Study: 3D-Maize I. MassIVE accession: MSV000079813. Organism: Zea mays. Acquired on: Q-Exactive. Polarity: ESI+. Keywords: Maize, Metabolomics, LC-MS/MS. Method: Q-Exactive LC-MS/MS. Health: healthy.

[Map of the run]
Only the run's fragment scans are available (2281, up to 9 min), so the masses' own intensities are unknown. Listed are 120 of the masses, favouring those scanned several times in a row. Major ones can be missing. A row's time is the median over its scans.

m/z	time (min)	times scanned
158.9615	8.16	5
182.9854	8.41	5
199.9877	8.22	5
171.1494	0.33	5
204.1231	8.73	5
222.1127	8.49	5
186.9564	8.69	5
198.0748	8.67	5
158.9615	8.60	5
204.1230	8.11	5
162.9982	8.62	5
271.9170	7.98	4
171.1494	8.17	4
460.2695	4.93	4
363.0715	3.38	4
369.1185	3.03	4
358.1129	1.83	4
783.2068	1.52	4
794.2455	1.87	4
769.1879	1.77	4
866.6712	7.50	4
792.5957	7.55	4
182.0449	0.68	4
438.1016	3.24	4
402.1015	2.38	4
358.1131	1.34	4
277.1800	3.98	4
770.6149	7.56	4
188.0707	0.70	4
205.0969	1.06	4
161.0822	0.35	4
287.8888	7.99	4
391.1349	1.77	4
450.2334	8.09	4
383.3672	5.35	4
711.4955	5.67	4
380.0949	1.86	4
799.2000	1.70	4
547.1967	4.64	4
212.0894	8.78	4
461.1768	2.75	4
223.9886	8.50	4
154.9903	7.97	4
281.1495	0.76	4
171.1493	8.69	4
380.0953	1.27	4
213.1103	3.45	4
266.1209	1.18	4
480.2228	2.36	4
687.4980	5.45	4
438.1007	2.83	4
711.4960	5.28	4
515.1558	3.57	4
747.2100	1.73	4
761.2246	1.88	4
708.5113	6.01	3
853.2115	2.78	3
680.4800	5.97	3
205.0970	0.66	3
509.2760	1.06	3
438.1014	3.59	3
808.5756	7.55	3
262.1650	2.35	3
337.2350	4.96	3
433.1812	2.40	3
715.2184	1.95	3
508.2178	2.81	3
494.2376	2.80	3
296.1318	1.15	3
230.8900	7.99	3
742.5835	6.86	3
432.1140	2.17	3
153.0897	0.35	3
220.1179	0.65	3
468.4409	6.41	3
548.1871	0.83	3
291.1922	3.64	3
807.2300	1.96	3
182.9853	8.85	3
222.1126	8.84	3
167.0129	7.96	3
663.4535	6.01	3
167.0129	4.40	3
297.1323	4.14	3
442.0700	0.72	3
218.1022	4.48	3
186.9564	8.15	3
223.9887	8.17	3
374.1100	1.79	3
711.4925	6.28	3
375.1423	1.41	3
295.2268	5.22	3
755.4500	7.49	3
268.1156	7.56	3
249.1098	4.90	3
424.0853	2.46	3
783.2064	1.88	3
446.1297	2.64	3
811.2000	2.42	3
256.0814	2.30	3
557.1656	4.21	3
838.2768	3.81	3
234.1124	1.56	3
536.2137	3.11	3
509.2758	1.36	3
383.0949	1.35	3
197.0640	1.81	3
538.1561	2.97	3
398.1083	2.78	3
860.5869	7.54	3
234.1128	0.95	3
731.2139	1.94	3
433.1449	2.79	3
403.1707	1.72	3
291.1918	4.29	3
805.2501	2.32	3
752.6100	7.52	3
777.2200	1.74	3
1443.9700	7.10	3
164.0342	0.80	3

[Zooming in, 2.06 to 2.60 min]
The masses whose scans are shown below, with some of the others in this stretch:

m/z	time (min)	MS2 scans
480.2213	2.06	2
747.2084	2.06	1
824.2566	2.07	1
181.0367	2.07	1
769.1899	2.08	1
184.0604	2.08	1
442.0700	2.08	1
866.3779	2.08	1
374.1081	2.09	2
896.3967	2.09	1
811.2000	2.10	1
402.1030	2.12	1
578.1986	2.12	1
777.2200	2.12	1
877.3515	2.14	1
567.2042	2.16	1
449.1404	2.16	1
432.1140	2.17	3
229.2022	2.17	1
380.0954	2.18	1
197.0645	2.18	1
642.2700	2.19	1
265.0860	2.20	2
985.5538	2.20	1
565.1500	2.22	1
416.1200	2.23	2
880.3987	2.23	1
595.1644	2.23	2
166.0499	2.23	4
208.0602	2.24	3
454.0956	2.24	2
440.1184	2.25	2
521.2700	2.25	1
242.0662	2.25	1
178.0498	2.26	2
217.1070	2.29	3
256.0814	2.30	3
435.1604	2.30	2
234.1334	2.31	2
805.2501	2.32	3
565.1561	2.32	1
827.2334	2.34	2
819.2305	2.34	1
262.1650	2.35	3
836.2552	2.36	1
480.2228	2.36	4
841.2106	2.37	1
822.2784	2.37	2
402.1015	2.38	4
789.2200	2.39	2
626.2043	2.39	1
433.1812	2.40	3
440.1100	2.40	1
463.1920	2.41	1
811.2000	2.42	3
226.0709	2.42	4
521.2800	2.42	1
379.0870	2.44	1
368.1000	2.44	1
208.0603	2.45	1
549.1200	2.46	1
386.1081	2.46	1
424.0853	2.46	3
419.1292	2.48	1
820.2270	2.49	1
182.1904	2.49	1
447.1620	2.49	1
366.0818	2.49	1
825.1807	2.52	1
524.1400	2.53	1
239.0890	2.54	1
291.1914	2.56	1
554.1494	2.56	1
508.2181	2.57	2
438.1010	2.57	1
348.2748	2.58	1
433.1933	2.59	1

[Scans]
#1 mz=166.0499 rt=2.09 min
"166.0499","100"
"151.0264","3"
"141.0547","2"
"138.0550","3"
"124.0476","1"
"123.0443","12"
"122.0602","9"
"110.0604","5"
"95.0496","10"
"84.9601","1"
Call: [M+H]+ of C8H7NO3. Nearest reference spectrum Coixol, COc1ccc2[nH]c(=O)oc2c1; the fit is partial, so an isomer is as likely. Class: Benzoxazoles.
Fragment ions:
166.0499 precursor
151.0264 C7H5NO3+•
138.0550 C7H8NO2+ (loss of CO)
123.0443 C7H7O2+ (loss of HNCO)
122.0602 C7H8NO+ (loss of CO2)
110.0604 C6H8NO+ (loss of C2O2)
95.0496 C6H7O+ (loss of C2HNO2)

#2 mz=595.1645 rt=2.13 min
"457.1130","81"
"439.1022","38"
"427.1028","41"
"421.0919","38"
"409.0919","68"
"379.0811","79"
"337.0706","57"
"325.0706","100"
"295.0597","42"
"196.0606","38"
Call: Putatively Vicenin 2 (C27H30O15, [M+H]+): O=c1cc(-c2ccc(O)cc2)oc2c(C3OC(CO)C(O)C(O)C3O)c(O)c(C3OC(CO)C(O)C(O)C3O)c(O)c12 The isomer 5,7-dihydroxy-3-(4-hydroxyphenyl)-6,8-bis[3,4,5-trihydroxy-6-(hydroxymethyl)oxan-2-yl]chromen-4-one (O=c1c(-c2ccc(O)cc2)coc2c(C3OC(CO)C(O)C(O)C3O)c(O)c(C3OC(CO)C(O)C(O)C3O)c(O)c12) fits about as well. Belongs to Phenylpropanoids and polyketides / Flavonoids.
Fragment ions:
457.1130 C23H21O10+
427.1028 C22H19O9+
337.0706 C19H13O6+
325.0706 C18H13O6+
295.0597 C17H11O5+

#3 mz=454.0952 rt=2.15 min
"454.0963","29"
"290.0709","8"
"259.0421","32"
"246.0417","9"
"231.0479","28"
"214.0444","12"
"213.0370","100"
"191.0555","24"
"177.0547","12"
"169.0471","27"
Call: Ion C17H21NNaO12+, likely [M+Na]+ of C17H21NO12; structure open. Another ion of the same compound would help confirm this. Estimated probability 0.90.
Fragment ions:
454.0963 precursor
259.0421 C8H12NaO8+
231.0479 C7H12NaO7+
213.0370 C7H10NaO6+
191.0555 C7H11O6+
177.0547 C10H9O3+
169.0471 C6H10NaO4+

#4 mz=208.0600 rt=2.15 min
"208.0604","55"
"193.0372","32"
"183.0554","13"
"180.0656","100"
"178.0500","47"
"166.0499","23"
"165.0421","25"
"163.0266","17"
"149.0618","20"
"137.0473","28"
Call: Composition C10H10NO4+; not identified further. Possibly formed in the source. Estimated probability 0.99.
Fragment ions:
208.0604 precursor
193.0372 C9H7NO4+•
180.0656 C9H10NO3+ (loss of CO)
178.0500 C9H8NO3+ (loss of CH2O)
166.0499 C8H8NO3+ (loss of C2H2O)
165.0421 C8H7NO3+•
163.0266 C8H5NO3+•
137.0473 C7H7NO2+•

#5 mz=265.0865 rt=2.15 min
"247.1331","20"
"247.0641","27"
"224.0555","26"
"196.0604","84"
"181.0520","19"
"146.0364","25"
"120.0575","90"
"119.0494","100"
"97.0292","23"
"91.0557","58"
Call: Composition C17H13O3+; not identified further. A better scan would help confirm this.

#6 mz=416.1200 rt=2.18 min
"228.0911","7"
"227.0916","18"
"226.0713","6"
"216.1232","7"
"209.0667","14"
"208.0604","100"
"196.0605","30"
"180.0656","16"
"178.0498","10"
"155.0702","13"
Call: Best ion formula, uncertain: C17H22NO11+. Estimated probability 0.70.
Fragment ions:
227.0916 C11H15O5+
226.0713 C10H12NO5+
216.1232 C10H18NO4+
208.0604 C10H10NO4+
196.0605 C9H10NO4+
180.0656 C9H10NO3+
178.0498 C9H8NO3+
155.0702 C8H11O3+

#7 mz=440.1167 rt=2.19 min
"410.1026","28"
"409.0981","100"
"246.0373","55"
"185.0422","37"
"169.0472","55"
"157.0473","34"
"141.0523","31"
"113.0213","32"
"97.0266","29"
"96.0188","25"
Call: Ion C17H23NNaO11+, likely [M+Na]+ of C17H23NO11; structure open. Estimated probability 0.78.
Possible structures for C17H23NO11 [M+Na]+ (probability):
HDM2BOA-glucoside, COc1ccc2c(c1OC)OC(OC1OC(CO)C(O)C(O)C1O)C(=O)N2OC: 0.44
none of these: 0.56
Fragment ions:
409.0981 C16H20NNaO10+•
246.0373 C10H9NNaO5+
185.0422 C6H10NaO5+
169.0472 C6H10NaO4+
157.0473 C5H10NaO4+
141.0523 C5H10NaO3+
113.0213 C3H6NaO3+
97.0266 C3H6NaO2+

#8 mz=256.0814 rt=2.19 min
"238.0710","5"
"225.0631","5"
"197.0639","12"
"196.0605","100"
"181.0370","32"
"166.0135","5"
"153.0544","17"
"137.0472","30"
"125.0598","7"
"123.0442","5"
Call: Ion C11H14NO6+, likely [M+H]+ of C11H13NO6; structure open. Estimated probability 0.98.
Fragment ions:
238.0710 C11H12NO5+ (loss of H2O)
196.0605 C9H10NO4+ (loss of C2H4O2)
181.0370 C8H7NO4+•
166.0135 C7H4NO4+ (loss of C4H10O2)
153.0544 C8H9O3+
137.0472 C7H7NO2+•
125.0598 C7H9O2+
123.0442 C7H7O2+

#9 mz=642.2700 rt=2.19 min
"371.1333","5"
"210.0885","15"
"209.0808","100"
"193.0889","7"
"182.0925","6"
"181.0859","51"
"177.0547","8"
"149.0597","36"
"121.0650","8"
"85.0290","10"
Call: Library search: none. No confident formula. Low-mass fragments fit 121.0650 C8H9O+, 85.0290 C4H5O2+.

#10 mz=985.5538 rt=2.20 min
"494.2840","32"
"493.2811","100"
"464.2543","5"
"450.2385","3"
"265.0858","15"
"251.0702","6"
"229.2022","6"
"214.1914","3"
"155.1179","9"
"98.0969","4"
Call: Best ion formula, uncertain: C56H73N8O8+. Estimated probability 0.62.
Fragment ions:
251.0702 C16H11O3+
229.2022 C11H25N4O+
155.1179 C8H15N2O+
98.0969 C6H12N+

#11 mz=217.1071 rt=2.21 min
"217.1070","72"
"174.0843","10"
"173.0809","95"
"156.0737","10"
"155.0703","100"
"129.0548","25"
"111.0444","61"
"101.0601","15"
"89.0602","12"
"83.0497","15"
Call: Composition C10H17O5+; not identified further. Estimated probability 0.99.
Fragment ions:
217.1070 precursor
173.0809 C8H13O4+ (loss of C2H4O)
155.0703 C8H11O3+ (loss of C2H6O2)
129.0548 C6H9O3+ (loss of C4H8O2)
111.0444 C6H7O2+
101.0601 C5H9O2+
89.0602 C4H9O2+
83.0497 C5H7O+

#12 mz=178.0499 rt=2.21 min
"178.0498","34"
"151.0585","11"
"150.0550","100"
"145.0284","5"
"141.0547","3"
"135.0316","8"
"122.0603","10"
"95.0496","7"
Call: Composition C9H8NO3+; not identified further. Estimated probability 1.00.
Fragment ions:
178.0498 precursor
150.0550 C8H8NO2+ (loss of CO)
122.0603 C7H8NO+ (loss of C2O2)
95.0496 C6H7O+ (loss of C3HNO2)

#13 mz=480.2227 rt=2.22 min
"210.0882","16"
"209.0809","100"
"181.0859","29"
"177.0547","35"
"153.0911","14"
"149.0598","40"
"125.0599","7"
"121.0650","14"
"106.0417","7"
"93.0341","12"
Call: Ion C24H34NO9+, likely [M+NH4]+ of C24H30O9; structure open. Estimated probability 0.95.
Fragment ions:
209.0809 C11H13O4+
181.0859 C10H13O3+
177.0547 C10H9O3+
153.0911 C9H13O2+
149.0598 C9H9O2+
125.0599 C7H9O2+
121.0650 C8H9O+
93.0341 C6H5O+

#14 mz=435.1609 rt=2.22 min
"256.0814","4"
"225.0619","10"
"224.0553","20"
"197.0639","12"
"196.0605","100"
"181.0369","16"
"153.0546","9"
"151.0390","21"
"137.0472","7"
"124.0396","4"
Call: Ion C17H27N2O11+, likely [M+NH4]+ of C17H23NO11; structure open. Estimated probability 0.94.
Possible structures for C17H23NO11 [M+NH4]+ (probability):
HDM2BOA-glucoside, COc1ccc2c(c1OC)OC(OC1OC(CO)C(O)C(O)C1O)C(=O)N2OC: 0.48
none of these: 0.52
Fragment ions:
256.0814 C11H14NO6+
225.0619 C7H13O8+
224.0553 C10H10NO5+
196.0605 C9H10NO4+
181.0369 C8H7NO4+•
153.0546 C8H9O3+
151.0390 C8H7O3+

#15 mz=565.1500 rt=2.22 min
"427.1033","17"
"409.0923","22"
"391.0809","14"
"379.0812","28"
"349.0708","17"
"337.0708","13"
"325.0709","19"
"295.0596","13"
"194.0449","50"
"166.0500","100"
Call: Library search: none. No confident formula.

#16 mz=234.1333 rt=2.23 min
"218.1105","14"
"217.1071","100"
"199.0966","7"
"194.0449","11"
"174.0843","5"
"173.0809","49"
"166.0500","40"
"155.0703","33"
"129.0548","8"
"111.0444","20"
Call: Tentatively Lactone G (AA-DEG), O=C1CCCCC(=O)OCCOCCO1 or a related isomer (C10H16O5, [M+NH4]+). Estimated probability 0.54.
Possible structures for C10H16O5 [M+NH4]+ (probability):
Lactone G (AA-DEG), O=C1CCCCC(=O)OCCOCCO1: 0.30
9,10-dimethyl-1,4,7-trioxacycloundecane-8,11-dione, CC1C(=O)OCCOCCOC(=O)C1C: 0.04
none of these: 0.66
Fragment ions:
217.1071 C10H17O5+ (loss of NH3)
199.0966 C10H15O4+ (loss of H2O + NH3)
173.0809 C8H13O4+ (loss of C2H7NO)
155.0703 C8H11O3+
129.0548 C6H9O3+
111.0444 C6H7O2+

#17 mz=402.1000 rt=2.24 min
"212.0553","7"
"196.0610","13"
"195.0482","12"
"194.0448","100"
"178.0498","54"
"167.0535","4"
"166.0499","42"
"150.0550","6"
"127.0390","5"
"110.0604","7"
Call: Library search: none. Ranked ion formulas (unconfirmed): C20H20NO6S+, score 0.74. The first would be C20H19NO6S as [M+H]+. Under C20H20NO6S+: assigned ions: 212.0553 C9H10NO5+, 196.0610 C9H10NO4+, 194.0448 C9H8NO4+, 178.0498 C9H8NO3+, 166.0499 C8H8NO3+, 150.0550 C8H8NO2+, 127.0390 C6H7O3+, 110.0604 C6H8NO+.

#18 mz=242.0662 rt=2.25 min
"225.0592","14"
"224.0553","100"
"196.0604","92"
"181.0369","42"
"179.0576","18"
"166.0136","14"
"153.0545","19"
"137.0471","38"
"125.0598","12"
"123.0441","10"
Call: Ion C10H12NO6+, likely [M+H]+ of C10H11NO6; structure open. Estimated probability 1.00.
Possible structures for C10H11NO6 [M+H]+ (probability):
2,4-Dihydroxy-7,8-dimethoxy-2H-1,4-benzoxazin-3(4H)-one, COc1ccc2c(c1OC)OC(O)C(=O)N2O: 0.15
2,4-Dihydroxy-6,7-dimethoxy-2H-1,4-benzoxazin-3(4H)-one, COc1cc2c(cc1OC)N(O)C(=O)C(O)O2: 0.08
COc1cc(CC(=O)O)c([N+](=O)[O-])cc1OC: 0.04
none of these: 0.73
Fragment ions:
224.0553 C10H10NO5+ (loss of H2O)
196.0604 C9H10NO4+ (loss of CH2O2)
181.0369 C8H7NO4+•
179.0576 C9H9NO3+•
166.0136 C7H4NO4+ (loss of C3H8O2)
153.0545 C8H9O3+ (loss of C2H3NO3)
137.0471 C7H7NO2+•
125.0598 C7H9O2+
123.0441 C7H7O2+

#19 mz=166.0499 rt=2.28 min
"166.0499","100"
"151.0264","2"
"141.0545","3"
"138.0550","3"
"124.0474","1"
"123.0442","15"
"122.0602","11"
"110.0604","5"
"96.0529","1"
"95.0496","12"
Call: [M+H]+ of C8H7NO3. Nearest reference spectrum Coixol, COc1ccc2[nH]c(=O)oc2c1; the fit is partial, so an isomer is as likely. Class: Organoheterocyclic compounds / Benzoxazoles.
Fragment ions:
166.0499 precursor
151.0264 C7H5NO3+•
138.0550 C7H8NO2+ (loss of CO)
123.0442 C7H7O2+ (loss of HNCO)
122.0602 C7H8NO+ (loss of CO2)
110.0604 C6H8NO+ (loss of C2O2)
95.0496 C6H7O+ (loss of C2HNO2)

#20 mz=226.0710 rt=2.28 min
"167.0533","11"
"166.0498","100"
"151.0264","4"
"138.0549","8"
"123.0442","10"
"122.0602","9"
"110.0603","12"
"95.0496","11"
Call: Composition C10H12NO5+; not identified further. Estimated probability 1.00.
Fragment ions:
166.0498 C8H8NO3+ (loss of C2H4O2)
138.0549 C7H8NO2+ (loss of C3H4O3)
123.0442 C7H7O2+
122.0602 C7H8NO+
110.0603 C6H8NO+
95.0496 C6H7O+

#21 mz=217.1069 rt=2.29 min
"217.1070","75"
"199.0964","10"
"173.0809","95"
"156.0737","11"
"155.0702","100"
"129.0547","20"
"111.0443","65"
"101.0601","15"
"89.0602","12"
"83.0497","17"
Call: Composition C10H17O5+; not identified further. Estimated probability 0.99.
Fragment ions:
217.1070 precursor
199.0964 C10H15O4+ (loss of H2O)
173.0809 C8H13O4+ (loss of C2H4O)
155.0702 C8H11O3+ (loss of C2H6O2)
129.0547 C6H9O3+ (loss of C4H8O2)
111.0443 C6H7O2+
101.0601 C5H9O2+
89.0602 C4H9O2+
83.0497 C5H7O+

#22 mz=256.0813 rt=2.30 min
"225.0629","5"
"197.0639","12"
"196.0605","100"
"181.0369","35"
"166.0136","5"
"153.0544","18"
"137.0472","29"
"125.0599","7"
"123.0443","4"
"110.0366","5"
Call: Ion C11H14NO6+, likely [M+H]+ of C11H13NO6; structure open. Estimated probability 0.98.
Fragment ions:
196.0605 C9H10NO4+ (loss of C2H4O2)
181.0369 C8H7NO4+•
166.0136 C7H4NO4+ (loss of C4H10O2)
153.0544 C8H9O3+
137.0472 C7H7NO2+•
125.0599 C7H9O2+
123.0443 C7H7O2+

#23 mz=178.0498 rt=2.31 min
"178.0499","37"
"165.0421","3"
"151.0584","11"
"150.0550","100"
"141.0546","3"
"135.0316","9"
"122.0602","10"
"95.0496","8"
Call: Composition C9H8NO3+; not identified further. Estimated probability 1.00.
Fragment ions:
178.0499 precursor
150.0550 C8H8NO2+ (loss of CO)
122.0602 C7H8NO+ (loss of C2O2)
95.0496 C6H7O+ (loss of C3HNO2)

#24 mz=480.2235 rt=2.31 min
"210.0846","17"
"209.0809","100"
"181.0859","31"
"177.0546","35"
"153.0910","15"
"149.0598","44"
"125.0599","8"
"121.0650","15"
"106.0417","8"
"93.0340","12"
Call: Ion C24H34NO9+, likely [M+NH4]+ of C24H30O9; structure open. Estimated probability 0.96.
Fragment ions:
209.0809 C11H13O4+
181.0859 C10H13O3+
177.0546 C10H9O3+
153.0910 C9H13O2+
149.0598 C9H9O2+
125.0599 C7H9O2+
121.0650 C8H9O+
93.0340 C6H5O+

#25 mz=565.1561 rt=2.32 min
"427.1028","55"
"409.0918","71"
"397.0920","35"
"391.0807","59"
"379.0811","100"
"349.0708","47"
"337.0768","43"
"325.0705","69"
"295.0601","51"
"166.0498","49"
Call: Composition C26H29O14+; not identified further.

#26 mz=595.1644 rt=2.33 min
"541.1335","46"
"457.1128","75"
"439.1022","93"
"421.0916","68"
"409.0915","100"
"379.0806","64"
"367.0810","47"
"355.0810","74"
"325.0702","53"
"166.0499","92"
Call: Composition C27H31O15+; not identified further.

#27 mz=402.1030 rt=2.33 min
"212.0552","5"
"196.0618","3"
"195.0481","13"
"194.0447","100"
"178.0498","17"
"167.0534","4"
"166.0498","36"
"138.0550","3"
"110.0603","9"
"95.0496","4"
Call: Ion C16H20NO11+, likely [M+H]+ of C16H19NO11; structure open. Estimated probability 0.99.
Fragment ions:
212.0552 C9H10NO5+
194.0447 C9H8NO4+
178.0498 C9H8NO3+
166.0498 C8H8NO3+
110.0603 C6H8NO+

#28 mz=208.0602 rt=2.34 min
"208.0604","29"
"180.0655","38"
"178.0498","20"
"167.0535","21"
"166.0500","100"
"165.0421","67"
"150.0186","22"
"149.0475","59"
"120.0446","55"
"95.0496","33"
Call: Best ion formula, uncertain: C10H10NO4+. Estimated probability 0.81.
Fragment ions:
208.0604 precursor
180.0655 C9H10NO3+ (loss of CO)
178.0498 C9H8NO3+ (loss of CH2O)
166.0500 C8H8NO3+ (loss of C2H2O)
165.0421 C8H7NO3+•
150.0186 C7H4NO3+ (loss of C3H6O)
149.0475 C8H7NO2+•
120.0446 C7H6NO+ (loss of C3H4O3)
95.0496 C6H7O+

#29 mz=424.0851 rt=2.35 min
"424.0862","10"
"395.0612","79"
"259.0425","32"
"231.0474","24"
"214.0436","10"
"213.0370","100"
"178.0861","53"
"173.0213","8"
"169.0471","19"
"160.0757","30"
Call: Ion C16H19NNaO11+, likely [M+Na]+ of C16H19NO11; structure open. Another ion of the same compound would help confirm this. Estimated probability 0.92.
Fragment ions:
424.0862 precursor
395.0612 C15H16NaO11+ (loss of CH3N)
259.0425 C8H12NaO8+
231.0474 C7H12NaO7+
213.0370 C7H10NaO6+
178.0861 C10H12NO2+
173.0213 C8H6NaO3+
169.0471 C6H10NaO4+
160.0757 C10H10NO+

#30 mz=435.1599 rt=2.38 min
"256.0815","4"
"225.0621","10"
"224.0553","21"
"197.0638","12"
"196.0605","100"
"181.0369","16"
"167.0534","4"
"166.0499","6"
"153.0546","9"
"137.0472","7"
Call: Ion C17H27N2O11+, likely [M+NH4]+ of C17H23NO11; structure open. Estimated probability 0.95.
Possible structures for C17H23NO11 [M+NH4]+ (probability):
HDM2BOA-glucoside, COc1ccc2c(c1OC)OC(OC1OC(CO)C(O)C(O)C1O)C(=O)N2OC: 0.48
none of these: 0.52
Fragment ions:
256.0815 C11H14NO6+
225.0621 C7H13O8+
224.0553 C10H10NO5+
196.0605 C9H10NO4+
181.0369 C8H7NO4+•
166.0499 C8H8NO3+
153.0546 C8H9O3+

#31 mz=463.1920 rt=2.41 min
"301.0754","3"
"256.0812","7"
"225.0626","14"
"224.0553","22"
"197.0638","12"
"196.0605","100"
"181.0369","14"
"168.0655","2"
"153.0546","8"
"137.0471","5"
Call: Ion C19H31N2O11+, likely [M+NH4]+ of C19H27NO11; structure open. Estimated probability 0.75.
Fragment ions:
256.0812 C11H14NO6+
224.0553 C10H10NO5+
196.0605 C9H10NO4+
181.0369 C8H7NO4+•
153.0546 C8H9O3+

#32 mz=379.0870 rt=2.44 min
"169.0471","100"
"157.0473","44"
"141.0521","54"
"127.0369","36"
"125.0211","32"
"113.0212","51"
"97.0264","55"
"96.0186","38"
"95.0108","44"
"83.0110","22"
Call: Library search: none. No confident formula.

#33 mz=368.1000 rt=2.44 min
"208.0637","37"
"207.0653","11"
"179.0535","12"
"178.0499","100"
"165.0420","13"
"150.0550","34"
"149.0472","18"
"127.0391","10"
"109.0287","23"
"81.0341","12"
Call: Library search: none. Ranked ion formulas (unconfirmed): C13H22NO9S+, score 0.20. Low-mass fragments fit 109.0287 C6H5O2+, 81.0341 C5H5O+.

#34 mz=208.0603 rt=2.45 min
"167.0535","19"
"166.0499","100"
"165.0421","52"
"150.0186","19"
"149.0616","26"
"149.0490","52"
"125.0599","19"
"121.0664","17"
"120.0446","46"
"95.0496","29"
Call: Best ion formula, uncertain: C10H10NO4+. A better scan would help confirm this. Estimated probability 0.79.
Fragment ions:
166.0499 C8H8NO3+ (loss of C2H2O)
165.0421 C8H7NO3+•
150.0186 C7H4NO3+ (loss of C3H6O)
125.0599 C7H9O2+ (loss of C3HNO2)
120.0446 C7H6NO+ (loss of C3H4O3)
95.0496 C6H7O+

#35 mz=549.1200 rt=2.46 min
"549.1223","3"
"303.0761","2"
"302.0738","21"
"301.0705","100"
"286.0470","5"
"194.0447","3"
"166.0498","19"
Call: Tentatively Luteolin 4'-methyl ether 7-(6''-malonylglucoside), COc1ccc(-c2cc(=O)c3c(O)cc(OC4OC(COC(=O)CC(=O)O)C(O)C(O)C4O)cc3o2)cc1O or a related isomer (C25H24O14, [M+H]+). Estimated probability 0.51.
Fragment ions:
549.1223 precursor
301.0705 C16H13O6+

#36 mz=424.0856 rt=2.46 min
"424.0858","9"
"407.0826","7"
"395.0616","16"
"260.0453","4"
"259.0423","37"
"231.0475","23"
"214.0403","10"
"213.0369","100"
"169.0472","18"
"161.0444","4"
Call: Ion C16H19NNaO11+, likely [M+Na]+ of C16H19NO11; structure open. Another ion of the same compound would help confirm this. Estimated probability 0.89.
Fragment ions:
424.0858 precursor
259.0423 C8H12NaO8+
231.0475 C7H12NaO7+
213.0369 C7H10NaO6+
169.0472 C6H10NaO4+

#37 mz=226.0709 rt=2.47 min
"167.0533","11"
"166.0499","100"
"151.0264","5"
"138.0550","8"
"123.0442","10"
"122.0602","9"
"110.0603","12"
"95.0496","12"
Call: Tentatively HDMBOA, COc1ccc2c(c1)OC(O)C(=O)N2OC (C10H11NO5, [M+H]+). Estimated probability 0.66.
Possible structures for C10H11NO5 [M+H]+ (probability):
HDMBOA, COc1ccc2c(c1)OC(O)C(=O)N2OC: 0.66
4-hydroxy-2,7-dimethoxy-1,4-benzoxazin-3-one, COc1ccc2c(c1)OC(OC)C(=O)N2O: 0.04
COC(=O)C(=O)Nc1cc(OC)ccc1O (in silico): 0.03
none of these: 0.27
Fragment ions:
166.0499 C8H8NO3+ (loss of C2H4O2)
138.0550 C7H8NO2+ (loss of C3H4O3)
123.0442 C7H7O2+
122.0602 C7H8NO+
110.0603 C6H8NO+
95.0496 C6H7O+

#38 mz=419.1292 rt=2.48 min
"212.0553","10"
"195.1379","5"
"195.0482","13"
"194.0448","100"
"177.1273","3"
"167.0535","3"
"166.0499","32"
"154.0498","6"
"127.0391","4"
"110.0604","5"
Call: Appears at about the same time as scan 29, and together they fit one molecule, C16H19NO11, as [M+Na]+ there and [M+NH4]+ here. That would make the ion C16H23N2O11+.
Fragment ions:
212.0553 C9H10NO5+
195.1379 C12H19O2+
194.0448 C9H8NO4+
166.0499 C8H8NO3+
154.0498 C7H8NO3+
110.0604 C6H8NO+

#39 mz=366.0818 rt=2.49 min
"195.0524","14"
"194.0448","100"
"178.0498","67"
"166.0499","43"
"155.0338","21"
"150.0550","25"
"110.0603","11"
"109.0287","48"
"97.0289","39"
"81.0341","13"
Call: Best ion formula, uncertain: C16H16NO9+. Another ion of the same compound would help confirm this. Estimated probability 0.57.
Fragment ions:
195.0524 C9H9NO4+•
194.0448 C9H8NO4+
178.0498 C9H8NO3+
166.0499 C8H8NO3+
155.0338 C7H7O4+
150.0550 C8H8NO2+
110.0603 C6H8NO+
109.0287 C6H5O2+
97.0289 C5H5O2+
81.0341 C5H5O+

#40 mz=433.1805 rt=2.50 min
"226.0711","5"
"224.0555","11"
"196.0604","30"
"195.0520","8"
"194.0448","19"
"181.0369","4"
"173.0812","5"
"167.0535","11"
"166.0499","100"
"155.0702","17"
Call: Ion C18H29N2O10+, likely [M+NH4]+ of C18H25NO10; structure open. Estimated probability 0.79.
Fragment ions:
226.0711 C10H12NO5+
224.0555 C10H10NO5+
196.0604 C9H10NO4+
194.0448 C9H8NO4+
173.0812 C8H13O4+
166.0499 C8H8NO3+
155.0702 C8H11O3+

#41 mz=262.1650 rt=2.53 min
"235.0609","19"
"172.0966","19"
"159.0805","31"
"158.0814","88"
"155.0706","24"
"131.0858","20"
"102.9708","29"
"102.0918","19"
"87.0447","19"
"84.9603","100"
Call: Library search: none. No confident formula. Low-mass fragments fit 102.0918 C5H12NO+, 87.0447 C4H7O2+.

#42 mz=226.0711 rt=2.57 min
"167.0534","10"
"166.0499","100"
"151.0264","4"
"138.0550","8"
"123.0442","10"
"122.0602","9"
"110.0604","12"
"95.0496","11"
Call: Tentatively HDMBOA, COc1ccc2c(c1)OC(O)C(=O)N2OC (C10H11NO5, [M+H]+). Estimated probability 0.66.
Possible structures for C10H11NO5 [M+H]+ (probability):
HDMBOA, COc1ccc2c(c1)OC(O)C(=O)N2OC: 0.66
4-hydroxy-2,7-dimethoxy-1,4-benzoxazin-3-one, COc1ccc2c(c1)OC(OC)C(=O)N2O: 0.04
COC(=O)C(=O)Nc1cc(OC)ccc1O (in silico): 0.03
none of these: 0.27
Fragment ions:
166.0499 C8H8NO3+ (loss of C2H4O2)
138.0550 C7H8NO2+ (loss of C3H4O3)
123.0442 C7H7O2+
122.0602 C7H8NO+
110.0604 C6H8NO+
95.0496 C6H7O+

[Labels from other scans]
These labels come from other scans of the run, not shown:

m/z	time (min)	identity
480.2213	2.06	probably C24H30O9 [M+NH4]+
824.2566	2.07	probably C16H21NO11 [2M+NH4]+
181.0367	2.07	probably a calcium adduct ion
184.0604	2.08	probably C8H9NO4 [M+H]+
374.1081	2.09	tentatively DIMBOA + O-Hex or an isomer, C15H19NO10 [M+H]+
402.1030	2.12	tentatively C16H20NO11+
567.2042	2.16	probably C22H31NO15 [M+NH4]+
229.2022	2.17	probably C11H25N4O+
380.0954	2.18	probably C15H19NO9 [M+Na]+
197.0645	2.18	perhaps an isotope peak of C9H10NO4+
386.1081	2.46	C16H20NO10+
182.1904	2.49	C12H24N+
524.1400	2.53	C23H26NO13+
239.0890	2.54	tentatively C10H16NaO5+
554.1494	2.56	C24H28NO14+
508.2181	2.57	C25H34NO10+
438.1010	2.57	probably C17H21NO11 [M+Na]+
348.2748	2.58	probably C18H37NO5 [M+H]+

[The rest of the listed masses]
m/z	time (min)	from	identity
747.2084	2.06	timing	probably [2M+H]+ of the molecule that gives 374.1081 (tentatively DIMBOA + O-Hex or an isomer)
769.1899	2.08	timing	probably [2M+Na]+ of the molecule that gives 374.1081 (tentatively DIMBOA + O-Hex or an isomer)
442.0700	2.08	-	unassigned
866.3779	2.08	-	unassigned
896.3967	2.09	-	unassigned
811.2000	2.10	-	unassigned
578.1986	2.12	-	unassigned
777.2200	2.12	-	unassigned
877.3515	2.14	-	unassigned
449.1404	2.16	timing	probably [M+NH4]+ of the molecule that gives 454.0956 (C17H21NO12)
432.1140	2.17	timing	probably [M+H]+ of the molecule that gives 454.0956 (C17H21NO12)
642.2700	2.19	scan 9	unassigned
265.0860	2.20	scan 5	probably C17H13O3+
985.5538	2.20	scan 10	tentatively C56H73N8O8+
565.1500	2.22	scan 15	unassigned
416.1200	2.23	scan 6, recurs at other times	tentatively C17H22NO11+ (perhaps background, or a peak's tail)
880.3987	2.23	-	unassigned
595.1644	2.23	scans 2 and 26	putatively Vicenin 2 or an isomer, C27H30O15 [M+H]+
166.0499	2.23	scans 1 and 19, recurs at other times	tentatively Coixol or an isomer, C8H7NO3 [M+H]+ (perhaps background, or a peak's tail)
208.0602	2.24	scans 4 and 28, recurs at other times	C10H10NO4+ (perhaps background, or a peak's tail)
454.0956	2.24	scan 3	probably C17H21NO12 [M+Na]+
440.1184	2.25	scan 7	probably C17H23NO11 [M+Na]+
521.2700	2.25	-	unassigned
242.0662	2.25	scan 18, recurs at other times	probably C10H11NO6 [M+H]+ (perhaps background, or a peak's tail)
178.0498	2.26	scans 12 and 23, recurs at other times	C9H8NO3+ (perhaps background, or a peak's tail)
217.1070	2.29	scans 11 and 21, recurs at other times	C10H17O5+ (perhaps background, or a peak's tail)
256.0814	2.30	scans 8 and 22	probably C11H13NO6 [M+H]+
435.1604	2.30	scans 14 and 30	probably C17H23NO11 [M+NH4]+
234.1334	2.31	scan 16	tentatively Lactone G (AA-DEG) or an isomer, C10H16O5 [M+NH4]+, usually a lab contaminant
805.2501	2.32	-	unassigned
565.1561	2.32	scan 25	probably C26H29O14+
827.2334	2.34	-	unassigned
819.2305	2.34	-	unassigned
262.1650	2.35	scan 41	unassigned
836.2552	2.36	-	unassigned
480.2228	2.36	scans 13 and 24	probably C24H30O9 [M+NH4]+
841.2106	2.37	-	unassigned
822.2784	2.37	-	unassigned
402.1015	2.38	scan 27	probably C16H19NO11 [M+H]+
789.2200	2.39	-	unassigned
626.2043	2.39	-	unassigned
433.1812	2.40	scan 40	probably C18H25NO10 [M+NH4]+
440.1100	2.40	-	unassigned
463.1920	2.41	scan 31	probably C19H27NO11 [M+NH4]+
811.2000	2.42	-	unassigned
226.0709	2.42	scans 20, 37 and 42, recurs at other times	tentatively HDMBOA, C10H11NO5 [M+H]+ (perhaps background, or a peak's tail)
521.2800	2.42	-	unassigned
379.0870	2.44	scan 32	unassigned
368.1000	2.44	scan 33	unassigned
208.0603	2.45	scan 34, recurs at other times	tentatively C10H10NO4+ (perhaps background, or a peak's tail)
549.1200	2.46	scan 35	tentatively Luteolin 4'-methyl ether 7-(6''-malonylglucoside) or an isomer, C25H24O14 [M+H]+
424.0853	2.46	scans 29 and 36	probably C16H19NO11 [M+Na]+
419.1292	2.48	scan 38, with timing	probably [M+NH4]+ of the molecule that gives 424.0853 (C16H19NO11)
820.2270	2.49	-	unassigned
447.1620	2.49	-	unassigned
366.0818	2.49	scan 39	tentatively C16H16NO9+
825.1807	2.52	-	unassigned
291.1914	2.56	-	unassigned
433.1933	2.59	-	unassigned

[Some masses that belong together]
- At 2.09 min, 3 masses probably come from one molecule, tentatively DIMBOA + O-Hex or an isomer (C15H19NO10): 374.1081 [M+H]+, 747.2084 [2M+H]+ and 769.1899 [2M+Na]+.
- At 2.24 min, 3 masses probably come from one molecule, C17H21NO12: 454.0956 [M+Na]+, 432.1140 [M+H]+ and 449.1404 [M+NH4]+.
- At 2.46 min, 2 masses probably come from one molecule, C16H19NO11: 424.0853 [M+Na]+ and 419.1292 [M+NH4]+.